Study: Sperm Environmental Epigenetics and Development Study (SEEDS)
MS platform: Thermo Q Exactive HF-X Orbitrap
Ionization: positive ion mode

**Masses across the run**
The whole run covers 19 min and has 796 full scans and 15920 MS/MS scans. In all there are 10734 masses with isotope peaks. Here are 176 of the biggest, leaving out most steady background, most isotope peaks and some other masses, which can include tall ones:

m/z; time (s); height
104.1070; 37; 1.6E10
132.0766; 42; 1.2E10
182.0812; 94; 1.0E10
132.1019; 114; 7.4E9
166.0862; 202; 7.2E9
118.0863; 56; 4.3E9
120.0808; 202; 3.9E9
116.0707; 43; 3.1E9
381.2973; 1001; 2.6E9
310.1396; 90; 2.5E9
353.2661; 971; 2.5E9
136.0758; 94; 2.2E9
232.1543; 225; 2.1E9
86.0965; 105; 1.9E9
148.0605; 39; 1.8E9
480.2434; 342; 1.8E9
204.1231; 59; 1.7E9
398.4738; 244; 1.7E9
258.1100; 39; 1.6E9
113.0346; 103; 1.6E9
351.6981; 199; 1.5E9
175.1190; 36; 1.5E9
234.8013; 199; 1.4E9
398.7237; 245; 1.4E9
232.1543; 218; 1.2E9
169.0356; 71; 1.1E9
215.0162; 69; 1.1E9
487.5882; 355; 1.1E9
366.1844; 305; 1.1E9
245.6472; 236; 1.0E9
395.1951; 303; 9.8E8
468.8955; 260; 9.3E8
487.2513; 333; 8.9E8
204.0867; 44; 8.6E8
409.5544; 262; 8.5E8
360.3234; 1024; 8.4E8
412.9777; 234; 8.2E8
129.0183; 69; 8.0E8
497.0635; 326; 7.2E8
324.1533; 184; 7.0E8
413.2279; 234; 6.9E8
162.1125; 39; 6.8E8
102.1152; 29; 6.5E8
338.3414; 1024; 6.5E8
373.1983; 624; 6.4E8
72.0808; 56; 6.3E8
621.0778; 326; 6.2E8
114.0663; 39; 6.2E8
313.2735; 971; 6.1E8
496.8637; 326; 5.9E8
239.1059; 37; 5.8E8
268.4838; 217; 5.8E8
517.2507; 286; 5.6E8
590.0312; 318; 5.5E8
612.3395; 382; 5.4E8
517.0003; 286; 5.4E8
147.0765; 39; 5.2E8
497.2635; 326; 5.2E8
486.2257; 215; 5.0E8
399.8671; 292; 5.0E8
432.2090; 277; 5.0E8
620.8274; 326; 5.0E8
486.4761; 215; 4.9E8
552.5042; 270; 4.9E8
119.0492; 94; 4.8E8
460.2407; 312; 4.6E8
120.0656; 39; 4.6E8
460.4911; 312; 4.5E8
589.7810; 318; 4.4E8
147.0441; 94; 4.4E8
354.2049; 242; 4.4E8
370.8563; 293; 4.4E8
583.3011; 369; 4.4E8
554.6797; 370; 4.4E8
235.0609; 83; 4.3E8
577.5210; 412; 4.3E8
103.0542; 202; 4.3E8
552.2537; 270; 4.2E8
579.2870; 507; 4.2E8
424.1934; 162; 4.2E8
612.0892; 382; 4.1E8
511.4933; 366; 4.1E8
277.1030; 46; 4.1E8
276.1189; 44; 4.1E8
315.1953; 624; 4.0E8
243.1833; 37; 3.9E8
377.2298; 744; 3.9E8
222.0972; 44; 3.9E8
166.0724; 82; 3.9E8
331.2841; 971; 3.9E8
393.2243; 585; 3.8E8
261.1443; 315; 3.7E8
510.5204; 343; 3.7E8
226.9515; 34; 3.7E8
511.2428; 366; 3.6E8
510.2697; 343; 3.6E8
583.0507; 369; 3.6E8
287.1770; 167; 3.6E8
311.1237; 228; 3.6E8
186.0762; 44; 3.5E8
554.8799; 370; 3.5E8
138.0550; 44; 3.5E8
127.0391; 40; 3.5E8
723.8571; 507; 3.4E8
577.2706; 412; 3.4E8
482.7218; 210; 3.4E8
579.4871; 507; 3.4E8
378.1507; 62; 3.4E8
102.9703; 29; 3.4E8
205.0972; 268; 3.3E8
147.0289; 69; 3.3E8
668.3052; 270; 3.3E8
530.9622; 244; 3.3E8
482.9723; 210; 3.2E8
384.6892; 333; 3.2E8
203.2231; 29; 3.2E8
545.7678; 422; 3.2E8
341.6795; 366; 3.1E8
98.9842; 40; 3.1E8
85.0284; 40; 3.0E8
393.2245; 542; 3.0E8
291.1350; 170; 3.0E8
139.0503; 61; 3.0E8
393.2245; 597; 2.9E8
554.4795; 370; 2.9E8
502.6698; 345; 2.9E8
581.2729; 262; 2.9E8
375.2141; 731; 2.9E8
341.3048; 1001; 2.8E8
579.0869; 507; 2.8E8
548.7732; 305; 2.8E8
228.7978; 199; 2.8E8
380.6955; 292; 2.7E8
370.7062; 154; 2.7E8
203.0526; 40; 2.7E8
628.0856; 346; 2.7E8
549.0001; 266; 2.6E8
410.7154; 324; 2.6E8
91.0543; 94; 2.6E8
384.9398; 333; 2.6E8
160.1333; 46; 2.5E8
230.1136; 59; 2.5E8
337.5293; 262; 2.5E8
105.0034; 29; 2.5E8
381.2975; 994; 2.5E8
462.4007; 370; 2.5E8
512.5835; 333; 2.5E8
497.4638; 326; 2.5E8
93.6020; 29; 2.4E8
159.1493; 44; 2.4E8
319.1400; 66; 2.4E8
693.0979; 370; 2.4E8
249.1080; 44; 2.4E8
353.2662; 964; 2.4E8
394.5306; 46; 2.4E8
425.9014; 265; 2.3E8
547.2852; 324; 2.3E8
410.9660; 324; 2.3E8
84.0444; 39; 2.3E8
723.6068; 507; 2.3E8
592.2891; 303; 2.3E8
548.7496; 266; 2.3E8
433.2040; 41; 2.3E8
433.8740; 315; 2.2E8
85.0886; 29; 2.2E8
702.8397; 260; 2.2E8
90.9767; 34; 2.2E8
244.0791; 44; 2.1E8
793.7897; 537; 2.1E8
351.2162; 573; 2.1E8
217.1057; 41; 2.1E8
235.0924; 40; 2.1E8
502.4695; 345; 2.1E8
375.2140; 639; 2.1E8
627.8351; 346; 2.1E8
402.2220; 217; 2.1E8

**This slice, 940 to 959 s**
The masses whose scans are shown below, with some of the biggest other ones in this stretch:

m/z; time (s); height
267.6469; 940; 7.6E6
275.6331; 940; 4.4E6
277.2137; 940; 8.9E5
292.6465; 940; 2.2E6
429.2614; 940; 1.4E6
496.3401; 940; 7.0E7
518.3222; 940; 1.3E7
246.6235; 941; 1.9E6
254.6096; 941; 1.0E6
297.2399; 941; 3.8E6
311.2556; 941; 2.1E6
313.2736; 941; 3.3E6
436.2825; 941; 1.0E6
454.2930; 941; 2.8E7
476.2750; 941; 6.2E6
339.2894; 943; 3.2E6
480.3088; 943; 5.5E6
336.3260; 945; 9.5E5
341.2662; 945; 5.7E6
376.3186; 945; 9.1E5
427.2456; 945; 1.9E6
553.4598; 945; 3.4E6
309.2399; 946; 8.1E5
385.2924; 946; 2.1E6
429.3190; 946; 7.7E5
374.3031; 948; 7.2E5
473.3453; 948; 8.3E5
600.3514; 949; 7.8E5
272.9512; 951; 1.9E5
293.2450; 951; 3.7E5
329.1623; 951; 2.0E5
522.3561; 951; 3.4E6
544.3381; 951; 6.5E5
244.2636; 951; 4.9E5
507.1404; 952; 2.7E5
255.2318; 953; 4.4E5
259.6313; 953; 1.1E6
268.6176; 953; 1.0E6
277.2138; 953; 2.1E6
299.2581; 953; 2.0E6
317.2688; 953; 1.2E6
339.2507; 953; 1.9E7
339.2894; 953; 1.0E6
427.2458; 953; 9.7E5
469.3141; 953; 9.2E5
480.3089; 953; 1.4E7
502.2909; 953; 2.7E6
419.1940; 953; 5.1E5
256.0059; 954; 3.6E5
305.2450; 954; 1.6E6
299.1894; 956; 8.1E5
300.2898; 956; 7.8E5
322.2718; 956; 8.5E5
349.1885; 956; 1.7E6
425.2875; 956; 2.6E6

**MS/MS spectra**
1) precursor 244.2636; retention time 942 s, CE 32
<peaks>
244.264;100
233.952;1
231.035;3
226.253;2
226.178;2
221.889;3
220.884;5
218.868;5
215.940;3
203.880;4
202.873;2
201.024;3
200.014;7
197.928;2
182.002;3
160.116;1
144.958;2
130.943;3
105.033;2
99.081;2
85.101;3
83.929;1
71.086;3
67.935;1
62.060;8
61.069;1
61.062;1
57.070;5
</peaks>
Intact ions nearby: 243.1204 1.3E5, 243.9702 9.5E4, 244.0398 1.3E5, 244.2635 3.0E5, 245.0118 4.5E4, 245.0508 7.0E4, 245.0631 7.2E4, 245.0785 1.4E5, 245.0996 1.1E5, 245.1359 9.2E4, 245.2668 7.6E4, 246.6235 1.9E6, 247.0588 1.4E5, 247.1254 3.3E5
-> C15H34NO+; most likely C15H33NO as [M+H]+. No structure assigned.

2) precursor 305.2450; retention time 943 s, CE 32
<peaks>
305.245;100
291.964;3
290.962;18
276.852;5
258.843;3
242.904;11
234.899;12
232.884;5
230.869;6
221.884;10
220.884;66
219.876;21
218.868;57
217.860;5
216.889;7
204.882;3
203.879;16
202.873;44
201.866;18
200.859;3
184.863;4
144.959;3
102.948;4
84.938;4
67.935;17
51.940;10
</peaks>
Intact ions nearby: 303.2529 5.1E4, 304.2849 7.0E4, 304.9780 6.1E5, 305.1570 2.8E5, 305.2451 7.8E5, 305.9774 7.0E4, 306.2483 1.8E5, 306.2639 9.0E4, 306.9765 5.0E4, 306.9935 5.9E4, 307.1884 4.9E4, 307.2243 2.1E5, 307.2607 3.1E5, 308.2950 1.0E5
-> Composition C18H34NaO2+; not identified further. Another ion of the same compound would help confirm this. Some main peaks are unassigned, so the spectrum may be mixed. The spectrum may be mixed.

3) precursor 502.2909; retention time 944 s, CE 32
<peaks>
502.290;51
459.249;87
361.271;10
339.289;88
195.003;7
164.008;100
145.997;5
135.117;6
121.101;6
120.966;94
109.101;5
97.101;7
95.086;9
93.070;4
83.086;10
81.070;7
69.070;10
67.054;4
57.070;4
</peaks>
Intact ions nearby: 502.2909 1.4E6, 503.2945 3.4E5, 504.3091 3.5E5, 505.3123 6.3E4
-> C23H46NNaO7P+; most likely C23H46NO7P as [M+Na]+. No structure assigned. Class: Glycerophospholipids.
Peak formulas, by exact mass:
- 57.070: C4H9+
- 67.054: C5H7+
- 69.070: C5H9+
- 81.070: C6H9+
- 83.086: C6H11+
- 93.070: C7H9+
- 95.086: C7H11+
- 97.101: C7H13+
- 109.101: C8H13+
- 121.101: C9H13+
- 135.117: C10H15+
- 145.997: C2H6NNaO3P+
- 164.008: C2H8NNaO4P+
- 195.003: C3H9NaO6P+
- 339.289: C21H39O3+ (loss of C2H7NNaO4P)
- 361.271: C21H38NaO3+ (loss of C2H8NO4P)
- 459.249: C21H41NaO7P+ (loss of C2H5N)
- 502.290: C23H46NNaO7P+ (precursor)

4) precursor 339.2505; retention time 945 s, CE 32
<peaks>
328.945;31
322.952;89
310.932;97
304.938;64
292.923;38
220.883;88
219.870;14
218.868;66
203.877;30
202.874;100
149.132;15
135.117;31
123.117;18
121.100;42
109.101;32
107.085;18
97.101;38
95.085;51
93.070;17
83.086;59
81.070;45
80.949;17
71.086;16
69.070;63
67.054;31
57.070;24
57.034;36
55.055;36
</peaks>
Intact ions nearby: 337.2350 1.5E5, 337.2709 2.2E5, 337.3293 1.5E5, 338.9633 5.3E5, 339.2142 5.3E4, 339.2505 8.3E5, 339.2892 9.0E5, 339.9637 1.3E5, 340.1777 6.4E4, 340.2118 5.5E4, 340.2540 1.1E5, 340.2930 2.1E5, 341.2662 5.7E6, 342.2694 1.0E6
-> Tentative composition C18H36NaO4+. Another ion of the same compound would help confirm this. The spectrum may be mixed.

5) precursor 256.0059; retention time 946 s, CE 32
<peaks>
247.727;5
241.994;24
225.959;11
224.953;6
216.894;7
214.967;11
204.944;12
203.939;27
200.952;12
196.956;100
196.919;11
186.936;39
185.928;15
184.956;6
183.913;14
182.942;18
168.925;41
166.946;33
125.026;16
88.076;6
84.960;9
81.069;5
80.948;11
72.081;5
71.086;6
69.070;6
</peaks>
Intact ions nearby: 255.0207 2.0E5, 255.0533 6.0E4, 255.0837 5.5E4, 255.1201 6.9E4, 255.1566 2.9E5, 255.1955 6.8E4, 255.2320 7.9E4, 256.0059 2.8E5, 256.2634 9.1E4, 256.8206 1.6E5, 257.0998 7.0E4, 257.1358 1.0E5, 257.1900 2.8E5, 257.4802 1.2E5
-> Likely inorganic or metal-containing ion.

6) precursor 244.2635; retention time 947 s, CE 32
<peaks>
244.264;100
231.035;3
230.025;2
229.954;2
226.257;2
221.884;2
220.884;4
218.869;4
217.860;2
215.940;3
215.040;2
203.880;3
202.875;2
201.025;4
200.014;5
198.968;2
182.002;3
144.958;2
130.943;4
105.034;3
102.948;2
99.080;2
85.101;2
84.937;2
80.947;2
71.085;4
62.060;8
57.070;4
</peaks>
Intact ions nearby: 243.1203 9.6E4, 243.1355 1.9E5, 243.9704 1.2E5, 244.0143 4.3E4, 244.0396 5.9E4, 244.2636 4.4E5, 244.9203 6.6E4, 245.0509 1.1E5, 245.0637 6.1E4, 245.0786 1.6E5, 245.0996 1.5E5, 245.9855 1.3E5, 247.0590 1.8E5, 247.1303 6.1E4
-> C15H34NO+; most likely C15H33NO as [M+H]+. No structure assigned.

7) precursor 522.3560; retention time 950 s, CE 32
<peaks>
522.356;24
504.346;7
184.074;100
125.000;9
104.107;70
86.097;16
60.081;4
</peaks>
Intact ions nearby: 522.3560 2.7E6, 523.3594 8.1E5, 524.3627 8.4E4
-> [M+H]+ of LPC 18:1, C26H52NO7P (rule-based lipid annotation).
Peak formulas, by exact mass:
- 60.081: C3H10N+
- 86.097: C5H12N+
- 104.107: C5H14NO+
- 125.000: C2H6O4P+
- 184.074: C5H15NO4P+
- 504.346: C26H51NO6P+ (loss of H2O)
- 522.356: C26H53NO7P+ (precursor)

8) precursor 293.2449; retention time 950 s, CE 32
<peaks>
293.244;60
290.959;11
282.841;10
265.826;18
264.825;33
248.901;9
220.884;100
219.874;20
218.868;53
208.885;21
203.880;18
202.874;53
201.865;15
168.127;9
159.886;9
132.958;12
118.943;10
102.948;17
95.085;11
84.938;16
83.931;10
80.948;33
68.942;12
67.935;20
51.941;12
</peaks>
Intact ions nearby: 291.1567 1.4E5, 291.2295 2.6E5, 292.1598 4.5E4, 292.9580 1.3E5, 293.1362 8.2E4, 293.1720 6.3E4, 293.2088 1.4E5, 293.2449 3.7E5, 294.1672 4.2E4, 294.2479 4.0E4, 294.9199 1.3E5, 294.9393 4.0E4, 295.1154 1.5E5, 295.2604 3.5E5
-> Likely inorganic or metal-containing ion. The spectrum may be mixed.

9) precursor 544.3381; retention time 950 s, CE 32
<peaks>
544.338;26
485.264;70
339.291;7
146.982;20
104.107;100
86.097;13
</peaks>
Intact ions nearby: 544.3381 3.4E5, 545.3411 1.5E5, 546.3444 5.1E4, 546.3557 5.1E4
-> Comes out with scan 7, and together they fit one molecule, C26H52NO7P, as [M+H]+ there and [M+Na]+ here. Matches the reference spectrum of LPC 18:1: C26H52NO7P, ion [M+Na]+. (lysophosphatidylcholine).
Peak formulas, by exact mass:
- 86.097: C5H12N+
- 104.107: C5H14NO+
- 146.982: C2H5NaO4P+
- 339.291: C21H39O3+
- 485.264: C23H43NaO7P+ (loss of C3H9N)
- 544.338: C26H52NNaO7P+ (precursor)

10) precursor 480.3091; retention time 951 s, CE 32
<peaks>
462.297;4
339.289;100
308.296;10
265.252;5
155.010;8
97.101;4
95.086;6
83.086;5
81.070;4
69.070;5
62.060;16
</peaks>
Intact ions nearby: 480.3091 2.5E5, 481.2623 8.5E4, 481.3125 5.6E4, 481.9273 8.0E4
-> Comes out with scan 3, and together they fit one molecule, C23H46NO7P, as [M+Na]+ there and [M+H]+ here. Level 3: LPE 18:1 | C23H46NO7P | [M+H]+.
Peak formulas, by exact mass:
- 62.060: C2H8NO+
- 69.070: C5H9+
- 81.070: C6H9+
- 83.086: C6H11+
- 95.086: C7H11+
- 97.101: C7H13+
- 155.010: C3H8O5P+
- 265.252: C18H33O+
- 308.296: C20H38NO+ (loss of C3H9O6P)
- 339.289: C21H39O3+ (loss of C2H8NO4P)
- 462.297: C23H45NO6P+ (loss of H2O)

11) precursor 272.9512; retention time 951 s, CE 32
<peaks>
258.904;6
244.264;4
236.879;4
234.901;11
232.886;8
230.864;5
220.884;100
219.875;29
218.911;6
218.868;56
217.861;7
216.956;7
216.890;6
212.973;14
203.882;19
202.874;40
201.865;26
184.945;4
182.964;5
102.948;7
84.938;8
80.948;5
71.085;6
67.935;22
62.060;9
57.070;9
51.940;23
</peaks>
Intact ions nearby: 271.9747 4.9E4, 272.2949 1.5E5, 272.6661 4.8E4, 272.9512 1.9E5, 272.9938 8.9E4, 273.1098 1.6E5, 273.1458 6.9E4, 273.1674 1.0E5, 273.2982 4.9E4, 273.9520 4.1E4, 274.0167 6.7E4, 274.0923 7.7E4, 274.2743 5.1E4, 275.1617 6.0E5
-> Likely inorganic or metal-containing ion. The spectrum may be mixed.

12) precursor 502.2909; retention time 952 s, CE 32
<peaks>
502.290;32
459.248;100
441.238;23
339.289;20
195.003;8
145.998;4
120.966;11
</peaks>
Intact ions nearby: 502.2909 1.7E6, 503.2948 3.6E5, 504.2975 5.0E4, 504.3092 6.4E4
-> Elutes with scan 10, and together they fit one molecule, C23H46NO7P, as [M+H]+ there and [M+Na]+ here. C23H46NO7P, seen as [M+Na]+: LPE 18:1. Class: lysophosphatidylethanolamine.
Peak formulas, by exact mass:
- 145.998: C2H6NNaO3P+
- 195.003: C3H9NaO6P+
- 339.289: C21H39O3+ (loss of C2H7NNaO4P)
- 441.238: C21H39NaO6P+ (loss of C2H7NO)
- 459.248: C21H41NaO7P+ (loss of C2H5N)
- 502.290: C23H46NNaO7P+ (precursor)

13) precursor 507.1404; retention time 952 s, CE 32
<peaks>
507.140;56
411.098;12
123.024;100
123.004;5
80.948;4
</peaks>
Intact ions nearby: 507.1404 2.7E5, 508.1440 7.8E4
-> Tentative composition C32H21F2O4+.
Structure candidates for C32H20F2O4 [M+H]+, most likely first:
- O=C(c1ccc(F)cc1)c1ccc(Oc2ccc(Oc3ccc(C(=O)c4ccc(F)cc4)cc3)cc2)cc1 (41%)
- something else (59%)
Peak formulas, by exact mass:
- 123.024: C7H4FO+
- 507.140: C32H21F2O4+ (precursor)

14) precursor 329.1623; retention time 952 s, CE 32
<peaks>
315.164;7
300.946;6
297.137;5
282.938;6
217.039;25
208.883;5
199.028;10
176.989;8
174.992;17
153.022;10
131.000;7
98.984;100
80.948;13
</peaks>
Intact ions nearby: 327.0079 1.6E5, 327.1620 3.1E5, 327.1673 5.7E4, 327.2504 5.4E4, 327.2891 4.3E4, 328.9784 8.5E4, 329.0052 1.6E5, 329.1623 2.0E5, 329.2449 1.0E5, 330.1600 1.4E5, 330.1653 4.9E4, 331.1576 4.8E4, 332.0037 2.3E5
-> Tentative formulas, best first: C15H26N2O4P+ 0.31. The spectrum may be mixed.

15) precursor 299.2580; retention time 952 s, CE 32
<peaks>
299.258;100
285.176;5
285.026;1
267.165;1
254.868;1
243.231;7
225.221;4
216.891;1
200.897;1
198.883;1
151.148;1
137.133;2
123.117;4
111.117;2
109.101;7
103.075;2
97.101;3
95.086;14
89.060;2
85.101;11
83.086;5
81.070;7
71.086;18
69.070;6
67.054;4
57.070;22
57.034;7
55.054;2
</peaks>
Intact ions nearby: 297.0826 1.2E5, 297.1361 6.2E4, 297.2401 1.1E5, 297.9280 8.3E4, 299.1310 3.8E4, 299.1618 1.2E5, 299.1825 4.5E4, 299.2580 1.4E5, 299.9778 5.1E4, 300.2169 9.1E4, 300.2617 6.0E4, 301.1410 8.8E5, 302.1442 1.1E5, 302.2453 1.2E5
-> Tentatively the lipid MG 15:0 (C18H36O4, [M+H-H2O]+). The spectrum may be mixed.
Peak formulas, by exact mass:
- 55.054: C4H7+
- 57.034: C3H5O+
- 57.070: C4H9+
- 67.054: C5H7+
- 69.070: C5H9+
- 71.086: C5H11+
- 81.070: C6H9+
- 83.086: C6H11+
- 85.101: C6H13+
- 95.086: C7H11+
- 97.101: C7H13+
- 103.075: C5H11O2+ (loss of C13H24O)
- 109.101: C8H13+ (loss of C10H22O3)
- 111.117: C8H15+ (loss of C10H20O3)
- 123.117: C9H15+ (loss of C9H20O3)
- 137.133: C10H17+ (loss of C8H18O3)
- 151.148: C11H19+ (loss of C7H16O3)
- 225.221: C15H29O+ (loss of C3H6O2)
- 243.231: C15H31O2+ (loss of C3H4O)
- 299.258: C18H35O3+ (precursor)

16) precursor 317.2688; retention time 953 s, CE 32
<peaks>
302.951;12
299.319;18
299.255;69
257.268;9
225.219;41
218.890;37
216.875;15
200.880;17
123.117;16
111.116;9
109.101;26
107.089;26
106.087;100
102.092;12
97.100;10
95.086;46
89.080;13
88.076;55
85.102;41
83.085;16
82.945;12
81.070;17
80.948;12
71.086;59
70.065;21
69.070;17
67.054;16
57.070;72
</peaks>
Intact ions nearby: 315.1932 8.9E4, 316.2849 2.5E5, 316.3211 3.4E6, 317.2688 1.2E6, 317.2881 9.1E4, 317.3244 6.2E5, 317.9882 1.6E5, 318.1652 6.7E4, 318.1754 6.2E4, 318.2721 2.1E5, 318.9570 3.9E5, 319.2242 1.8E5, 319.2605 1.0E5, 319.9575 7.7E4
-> Elutes with scan 15, and together they fit one molecule, C18H36O4, as [M+H-H2O]+ there and [M+H]+ here. Without that clue: Small ions: 109.101 C8H13+, 106.087 C4H12NO2+, 102.092 C5H12NO+, 95.086 C7H11+, 88.076 C4H10NO+, 85.102 C6H13+, 83.085 C6H11+, 81.070 C6H9+, 71.086 C5H11+, 70.065 C4H8N+, 69.070 C5H9+, 67.054 C5H7+, 57.070 C4H9+. Possible markers: 70.065 (proline immonium).

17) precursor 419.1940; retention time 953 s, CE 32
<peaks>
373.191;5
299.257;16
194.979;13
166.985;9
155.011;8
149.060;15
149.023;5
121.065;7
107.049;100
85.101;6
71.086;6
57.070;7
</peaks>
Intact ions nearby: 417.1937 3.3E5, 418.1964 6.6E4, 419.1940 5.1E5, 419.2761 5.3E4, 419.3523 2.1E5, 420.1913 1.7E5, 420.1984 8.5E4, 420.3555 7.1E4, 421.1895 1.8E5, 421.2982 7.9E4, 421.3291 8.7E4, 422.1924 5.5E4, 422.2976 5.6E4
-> Small ions: 121.065 C8H9O+, 107.049 C7H7O+, 85.101 C6H13+, 71.086 C5H11+, 57.070 C4H9+.

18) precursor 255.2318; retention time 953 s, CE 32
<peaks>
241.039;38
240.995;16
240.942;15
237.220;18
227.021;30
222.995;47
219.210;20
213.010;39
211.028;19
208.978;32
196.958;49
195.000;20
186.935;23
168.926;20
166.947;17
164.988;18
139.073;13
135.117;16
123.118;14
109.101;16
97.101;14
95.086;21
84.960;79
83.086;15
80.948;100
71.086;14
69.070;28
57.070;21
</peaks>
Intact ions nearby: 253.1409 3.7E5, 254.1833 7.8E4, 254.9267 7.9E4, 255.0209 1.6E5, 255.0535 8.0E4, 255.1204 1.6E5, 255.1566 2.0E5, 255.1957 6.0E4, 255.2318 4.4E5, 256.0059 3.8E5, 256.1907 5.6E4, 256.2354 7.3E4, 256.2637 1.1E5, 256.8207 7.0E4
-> Tentative composition C16H31O2+. Some main peaks are unassigned, so the spectrum may be mixed. The spectrum may be mixed.

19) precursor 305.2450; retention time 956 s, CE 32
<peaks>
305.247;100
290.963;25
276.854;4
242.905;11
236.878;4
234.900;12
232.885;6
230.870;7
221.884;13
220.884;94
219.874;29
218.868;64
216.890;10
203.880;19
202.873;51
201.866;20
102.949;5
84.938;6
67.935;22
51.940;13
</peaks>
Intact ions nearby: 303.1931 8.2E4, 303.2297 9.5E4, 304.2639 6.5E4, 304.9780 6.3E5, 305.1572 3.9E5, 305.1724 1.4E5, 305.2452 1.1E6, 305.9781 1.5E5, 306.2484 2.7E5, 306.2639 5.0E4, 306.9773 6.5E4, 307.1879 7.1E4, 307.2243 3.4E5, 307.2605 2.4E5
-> Composition C18H34NaO2+; not identified further. Another ion of the same compound would help confirm this. Some main peaks are unassigned, so the spectrum may be mixed. The spectrum may be mixed.

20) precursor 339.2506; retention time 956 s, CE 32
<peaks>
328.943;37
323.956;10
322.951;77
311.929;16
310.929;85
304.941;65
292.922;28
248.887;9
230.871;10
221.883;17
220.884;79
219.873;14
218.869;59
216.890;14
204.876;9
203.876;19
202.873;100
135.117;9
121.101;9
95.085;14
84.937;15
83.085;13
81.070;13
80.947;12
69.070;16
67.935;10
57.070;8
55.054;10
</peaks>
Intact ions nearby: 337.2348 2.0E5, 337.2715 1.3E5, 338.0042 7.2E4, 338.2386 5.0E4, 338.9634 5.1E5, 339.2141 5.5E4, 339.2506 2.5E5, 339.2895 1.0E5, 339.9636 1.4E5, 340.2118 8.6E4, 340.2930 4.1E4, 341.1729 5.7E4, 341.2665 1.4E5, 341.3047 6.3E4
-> Tentative composition C18H36NaO4+. Another ion of the same compound would help confirm this. Some main peaks are unassigned, so the spectrum may be mixed. The spectrum may be mixed.

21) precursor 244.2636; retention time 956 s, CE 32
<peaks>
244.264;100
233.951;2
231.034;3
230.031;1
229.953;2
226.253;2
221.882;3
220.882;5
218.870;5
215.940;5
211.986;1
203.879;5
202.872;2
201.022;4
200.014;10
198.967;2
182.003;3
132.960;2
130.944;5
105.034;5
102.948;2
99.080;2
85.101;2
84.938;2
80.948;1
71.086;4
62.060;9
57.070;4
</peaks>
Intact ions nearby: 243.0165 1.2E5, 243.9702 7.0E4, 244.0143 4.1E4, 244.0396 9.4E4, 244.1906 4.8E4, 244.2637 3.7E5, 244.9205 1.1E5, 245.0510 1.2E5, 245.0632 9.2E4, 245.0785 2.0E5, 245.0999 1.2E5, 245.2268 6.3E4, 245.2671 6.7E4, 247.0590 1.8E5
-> C15H34NO+; most likely C15H33NO as [M+H]+. No structure assigned. The spectrum may be mixed.

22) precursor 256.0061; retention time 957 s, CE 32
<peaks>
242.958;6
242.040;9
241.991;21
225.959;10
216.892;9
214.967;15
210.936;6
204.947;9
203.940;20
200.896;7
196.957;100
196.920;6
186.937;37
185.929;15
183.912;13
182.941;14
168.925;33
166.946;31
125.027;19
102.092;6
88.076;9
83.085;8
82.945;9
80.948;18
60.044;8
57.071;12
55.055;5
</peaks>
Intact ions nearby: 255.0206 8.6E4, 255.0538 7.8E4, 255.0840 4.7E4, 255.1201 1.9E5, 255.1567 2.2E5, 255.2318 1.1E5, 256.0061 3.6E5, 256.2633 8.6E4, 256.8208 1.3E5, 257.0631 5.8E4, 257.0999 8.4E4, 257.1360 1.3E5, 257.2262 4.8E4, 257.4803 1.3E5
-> Likely inorganic or metal-containing ion.

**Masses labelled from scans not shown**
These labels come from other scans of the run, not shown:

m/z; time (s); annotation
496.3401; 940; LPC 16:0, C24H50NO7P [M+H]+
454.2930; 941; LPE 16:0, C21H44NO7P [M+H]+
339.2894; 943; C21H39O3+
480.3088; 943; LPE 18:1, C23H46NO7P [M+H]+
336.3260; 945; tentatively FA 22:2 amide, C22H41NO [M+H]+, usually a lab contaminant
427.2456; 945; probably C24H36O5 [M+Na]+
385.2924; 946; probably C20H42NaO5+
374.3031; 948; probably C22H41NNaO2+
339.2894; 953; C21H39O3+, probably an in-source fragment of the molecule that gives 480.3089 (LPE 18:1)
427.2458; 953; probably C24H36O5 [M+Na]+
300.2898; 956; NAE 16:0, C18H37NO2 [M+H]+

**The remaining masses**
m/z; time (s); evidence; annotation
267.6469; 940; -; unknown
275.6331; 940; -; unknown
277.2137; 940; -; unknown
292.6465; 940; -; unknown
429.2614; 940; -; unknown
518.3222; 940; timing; probably [M+Na]+ of the molecule that gives 496.3401 (LPC 16:0)
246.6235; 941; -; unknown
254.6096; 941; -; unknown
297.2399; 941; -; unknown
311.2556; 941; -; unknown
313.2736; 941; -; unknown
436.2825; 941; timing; probably [M+H-H2O]+ of the molecule that gives 454.2930 (LPE 16:0)
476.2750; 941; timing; probably [M+Na]+ of the molecule that gives 454.2930 (LPE 16:0)
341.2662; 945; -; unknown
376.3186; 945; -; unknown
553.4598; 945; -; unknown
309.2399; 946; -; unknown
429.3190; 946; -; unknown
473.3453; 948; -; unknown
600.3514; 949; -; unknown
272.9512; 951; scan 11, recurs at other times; probably an inorganic or metal-containing ion (perhaps background, or a peak's tail)
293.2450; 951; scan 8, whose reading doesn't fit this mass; unknown
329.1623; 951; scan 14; unknown
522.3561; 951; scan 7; LPC 18:1, C26H52NO7P [M+H]+
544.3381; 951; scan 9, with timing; probably [M+Na]+ of the molecule that gives 522.3561 (LPC 18:1)
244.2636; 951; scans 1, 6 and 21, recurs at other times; probably C15H33NO [M+H]+ (perhaps background, or a peak's tail)
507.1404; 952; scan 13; tentatively C32H21F2O4+
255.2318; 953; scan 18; tentatively C16H31O2+ (the spectrum may be mixed)
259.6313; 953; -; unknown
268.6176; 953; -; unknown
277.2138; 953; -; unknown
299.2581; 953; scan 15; tentatively MG 15:0, C18H36O4 [M+H-H2O]+ (the spectrum may be mixed)
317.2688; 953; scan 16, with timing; probably [M+H]+ of the molecule that gives 299.2581 (tentatively MG 15:0)
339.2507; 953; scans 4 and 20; tentatively C18H36NaO4+ (the spectrum may be mixed)
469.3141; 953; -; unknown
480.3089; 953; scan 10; LPE 18:1, C23H46NO7P [M+H]+
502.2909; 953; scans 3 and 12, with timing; probably [M+Na]+ of the molecule that gives 480.3089 (LPE 18:1)
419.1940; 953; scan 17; unknown
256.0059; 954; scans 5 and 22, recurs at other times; probably an inorganic or metal-containing ion (perhaps background, or a peak's tail)
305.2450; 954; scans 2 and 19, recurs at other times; probably C18H34NaO2+ (the spectrum may be mixed) (perhaps background, or a peak's tail)
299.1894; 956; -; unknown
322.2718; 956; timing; probably [M+Na]+ of the molecule that gives 300.2898 (NAE 16:0)
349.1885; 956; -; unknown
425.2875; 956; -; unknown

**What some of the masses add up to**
- At 940 s, 2 masses probably come from one molecule, LPC 16:0 (C24H50NO7P): 496.3401 [M+H]+ and 518.3222 [M+Na]+.
- At 941 s, 3 masses probably come from one molecule, LPE 16:0 (C21H44NO7P): 454.2930 [M+H]+, 476.2750 [M+Na]+ and 436.2825 [M+H-H2O]+.
- At 951 s, 2 masses probably come from one molecule, LPC 18:1 (C26H52NO7P): 522.3561 [M+H]+ and 544.3381 [M+Na]+.
- At 953 s, 3 masses probably come from one molecule, LPE 18:1 (C23H46NO7P): 480.3089 [M+H]+, 502.2909 [M+Na]+ and 339.2894 fragment.
- At 953 s, 2 masses probably come from one molecule, tentatively MG 15:0 (C18H36O4): 299.2581 [M+H-H2O]+ and 317.2688 [M+H]+.
- At 956 s, 2 masses probably come from one molecule, NAE 16:0 (C18H37NO2): 300.2898 [M+H]+ and 322.2718 [M+Na]+.